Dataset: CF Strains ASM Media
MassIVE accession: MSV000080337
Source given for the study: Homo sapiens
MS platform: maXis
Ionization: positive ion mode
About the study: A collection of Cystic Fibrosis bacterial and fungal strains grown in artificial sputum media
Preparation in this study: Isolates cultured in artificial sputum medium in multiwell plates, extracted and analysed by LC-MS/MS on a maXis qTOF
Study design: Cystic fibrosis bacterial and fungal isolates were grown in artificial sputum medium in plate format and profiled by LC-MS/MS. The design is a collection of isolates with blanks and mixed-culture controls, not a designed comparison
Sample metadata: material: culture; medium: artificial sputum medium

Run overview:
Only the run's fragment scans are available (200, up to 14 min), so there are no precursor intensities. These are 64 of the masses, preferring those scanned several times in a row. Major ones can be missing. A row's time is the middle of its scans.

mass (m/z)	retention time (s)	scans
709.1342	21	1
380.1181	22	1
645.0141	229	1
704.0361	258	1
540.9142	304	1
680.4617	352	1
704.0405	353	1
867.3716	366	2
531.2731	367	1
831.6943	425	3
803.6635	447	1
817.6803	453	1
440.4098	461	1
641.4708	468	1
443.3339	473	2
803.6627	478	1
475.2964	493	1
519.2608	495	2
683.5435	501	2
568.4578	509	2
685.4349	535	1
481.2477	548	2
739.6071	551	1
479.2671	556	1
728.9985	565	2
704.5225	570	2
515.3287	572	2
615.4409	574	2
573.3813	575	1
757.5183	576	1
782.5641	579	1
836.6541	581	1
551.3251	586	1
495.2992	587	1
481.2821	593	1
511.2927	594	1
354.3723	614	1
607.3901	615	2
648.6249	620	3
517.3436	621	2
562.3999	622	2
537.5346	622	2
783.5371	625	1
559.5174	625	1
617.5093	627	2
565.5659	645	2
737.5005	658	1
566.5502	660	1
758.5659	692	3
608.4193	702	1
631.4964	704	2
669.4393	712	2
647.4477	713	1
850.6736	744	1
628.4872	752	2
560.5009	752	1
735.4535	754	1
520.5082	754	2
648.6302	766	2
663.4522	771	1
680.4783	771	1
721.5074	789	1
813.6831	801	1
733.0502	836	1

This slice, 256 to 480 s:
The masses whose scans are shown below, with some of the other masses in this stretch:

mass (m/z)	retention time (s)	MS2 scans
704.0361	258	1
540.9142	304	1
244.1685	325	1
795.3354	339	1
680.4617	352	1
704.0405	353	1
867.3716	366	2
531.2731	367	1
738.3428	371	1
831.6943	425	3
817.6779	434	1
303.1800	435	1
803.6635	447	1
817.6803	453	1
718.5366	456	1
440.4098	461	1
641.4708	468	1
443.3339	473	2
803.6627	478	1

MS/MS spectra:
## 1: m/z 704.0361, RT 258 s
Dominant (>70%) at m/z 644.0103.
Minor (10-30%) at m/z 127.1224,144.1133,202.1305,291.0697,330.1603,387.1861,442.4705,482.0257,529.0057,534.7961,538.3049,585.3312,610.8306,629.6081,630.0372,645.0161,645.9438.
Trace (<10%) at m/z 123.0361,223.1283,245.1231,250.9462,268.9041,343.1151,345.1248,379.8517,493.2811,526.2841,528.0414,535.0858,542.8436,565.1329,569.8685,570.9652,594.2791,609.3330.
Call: Losses from the precursor: C2H2O3 to 630.0372. Small ions: 127.1224 C7H15N2+.

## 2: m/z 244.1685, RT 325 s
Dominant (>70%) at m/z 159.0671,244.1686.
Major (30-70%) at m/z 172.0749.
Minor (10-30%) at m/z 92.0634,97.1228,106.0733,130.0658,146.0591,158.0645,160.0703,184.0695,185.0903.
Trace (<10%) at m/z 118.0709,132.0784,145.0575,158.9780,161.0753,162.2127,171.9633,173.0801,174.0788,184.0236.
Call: Likely HHQ, CCCCCCCc1cc(=O)c2ccccc2[nH]1 (C16H21NO, [M+H]+). Likely class: Quinolines and derivatives. A better scan would help confirm this.
Peak assignments: 244.1686 C16H22NO+ (precursor); 172.0749 C11H10NO+ from *CCc1cc(=O)c2ccccc2[nH]1; 146.0591 C9H8NO+ from *c1cc(=O)c2ccccc2[nH]1; 130.0658 C9H8N+
Ranked candidates for C16H21NO [M+H]+: HHQ, CCCCCCCc1cc(=O)c2ccccc2[nH]1 0.86; not listed 0.14

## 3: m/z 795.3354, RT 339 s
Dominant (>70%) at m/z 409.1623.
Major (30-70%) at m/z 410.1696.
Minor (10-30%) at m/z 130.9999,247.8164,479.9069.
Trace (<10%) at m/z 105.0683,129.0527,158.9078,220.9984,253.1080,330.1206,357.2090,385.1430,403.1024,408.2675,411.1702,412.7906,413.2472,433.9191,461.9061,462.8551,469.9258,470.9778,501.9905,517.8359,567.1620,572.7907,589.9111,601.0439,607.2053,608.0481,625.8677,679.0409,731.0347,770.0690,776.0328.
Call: Tentative composition C44H52NaO12+. This ion alone may not settle the call.
Peak assignments: 253.1080 C13H17O5+; 129.0527 C4H10NaO3+

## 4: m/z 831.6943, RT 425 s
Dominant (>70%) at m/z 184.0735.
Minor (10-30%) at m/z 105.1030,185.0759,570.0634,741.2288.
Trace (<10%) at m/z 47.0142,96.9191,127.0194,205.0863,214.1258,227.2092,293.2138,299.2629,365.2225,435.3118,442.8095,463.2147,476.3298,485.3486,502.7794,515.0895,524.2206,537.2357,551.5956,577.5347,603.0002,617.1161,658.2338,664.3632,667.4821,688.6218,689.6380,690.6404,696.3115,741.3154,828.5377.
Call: Tentative composition C47H96N2O7P+.
Peak assignments: 690.6404 C44H84NO4+; 688.6218 C44H82NO4+; 205.0863 C12H13O3+; 184.0735 C5H15NO4P+; 105.1030 C4H13N2O+

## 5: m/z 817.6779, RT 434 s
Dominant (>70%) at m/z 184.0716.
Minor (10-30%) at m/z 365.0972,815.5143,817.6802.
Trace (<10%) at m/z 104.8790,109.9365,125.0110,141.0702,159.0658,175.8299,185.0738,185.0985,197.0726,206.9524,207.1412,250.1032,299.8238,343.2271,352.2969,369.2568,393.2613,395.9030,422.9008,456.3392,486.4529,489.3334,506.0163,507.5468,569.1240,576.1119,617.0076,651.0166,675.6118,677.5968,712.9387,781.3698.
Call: A weak lead: PC O-38:2, C46H90NO7P, [M+NH4]+.
Peak assignments: 817.6802 C46H94N2O7P+ (precursor); 507.5468 C35H71O+; 489.3334 C26H50O6P+; 486.4529 C29H60NO4+; 352.2969 C18H43NO3P+; 159.0658 C7H11O4+; 141.0702 C11H9+

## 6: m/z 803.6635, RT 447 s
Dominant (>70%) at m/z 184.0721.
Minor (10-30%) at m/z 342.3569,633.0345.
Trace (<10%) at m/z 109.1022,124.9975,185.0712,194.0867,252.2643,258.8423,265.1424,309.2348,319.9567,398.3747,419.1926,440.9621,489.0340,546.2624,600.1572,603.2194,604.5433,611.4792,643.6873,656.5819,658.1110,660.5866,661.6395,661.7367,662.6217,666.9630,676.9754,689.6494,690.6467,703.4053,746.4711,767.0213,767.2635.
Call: Tentative composition C45H92N2O7P+.
Peak assignments: 690.6467 C41H89NO4P+; 662.6217 C39H85NO4P+; 643.6873 C44H87N2+; 611.4792 C31H68N2O7P+; 604.5433 C35H75NO4P+; 265.1424 C15H21O4+; 184.0721 C5H15NO4P+; 124.9975 C4HN2O3+; 109.1022 C8H13+

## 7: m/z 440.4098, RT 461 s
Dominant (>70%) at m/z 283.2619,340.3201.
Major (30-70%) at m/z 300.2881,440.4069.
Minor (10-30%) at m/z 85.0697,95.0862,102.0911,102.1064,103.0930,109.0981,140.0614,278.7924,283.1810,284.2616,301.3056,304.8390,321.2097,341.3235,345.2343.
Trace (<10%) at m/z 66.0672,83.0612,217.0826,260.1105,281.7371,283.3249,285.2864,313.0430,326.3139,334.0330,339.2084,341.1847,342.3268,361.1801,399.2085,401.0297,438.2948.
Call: Tentative composition C27H54NO3+.
Peak assignments: 440.4069 C27H54NO3+ (precursor); 340.3201 C21H42NO2+; 300.2881 C18H38NO2+; 283.2619 C18H35O2+; 102.0911 C5H12NO+; 95.0862 C7H11+

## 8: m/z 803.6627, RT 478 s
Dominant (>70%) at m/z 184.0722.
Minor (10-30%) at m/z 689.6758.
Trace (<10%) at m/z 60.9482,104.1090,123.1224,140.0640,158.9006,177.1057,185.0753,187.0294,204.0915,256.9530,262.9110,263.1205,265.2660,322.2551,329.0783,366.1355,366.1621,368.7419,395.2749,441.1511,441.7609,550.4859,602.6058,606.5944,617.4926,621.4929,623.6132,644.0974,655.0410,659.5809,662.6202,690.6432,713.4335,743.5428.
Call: Likely the lipid SM 40:1;O3 (C45H91N2O7P, [M+H]+).
Peak assignments: 690.6432 C44H84NO4+; 662.6202 C39H85NO4P+; 621.4929 C33H70N2O6P+; 617.4926 C35H70O6P+; 550.4859 C34H64NO4+; 322.2551 C23H32N+; 265.2660 C17H33N2+; 184.0722 C5H15NO4P+

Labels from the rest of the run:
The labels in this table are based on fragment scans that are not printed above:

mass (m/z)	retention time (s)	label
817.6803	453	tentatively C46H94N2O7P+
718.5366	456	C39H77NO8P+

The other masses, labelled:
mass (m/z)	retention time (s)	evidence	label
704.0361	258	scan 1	no label
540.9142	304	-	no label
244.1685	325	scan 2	likely HHQ, C16H21NO [M+H]+
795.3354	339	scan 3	tentatively C44H52NaO12+
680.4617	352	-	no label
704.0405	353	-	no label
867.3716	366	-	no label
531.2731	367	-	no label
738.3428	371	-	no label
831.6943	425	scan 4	tentatively C47H96N2O7P+
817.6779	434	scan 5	tentatively PC O-38:2, C46H90NO7P [M+NH4]+
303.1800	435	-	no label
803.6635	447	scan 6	tentatively C45H92N2O7P+
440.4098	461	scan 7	tentatively C27H54NO3+
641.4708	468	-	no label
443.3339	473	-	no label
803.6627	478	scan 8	likely SM 40:1;O3, C45H91N2O7P [M+H]+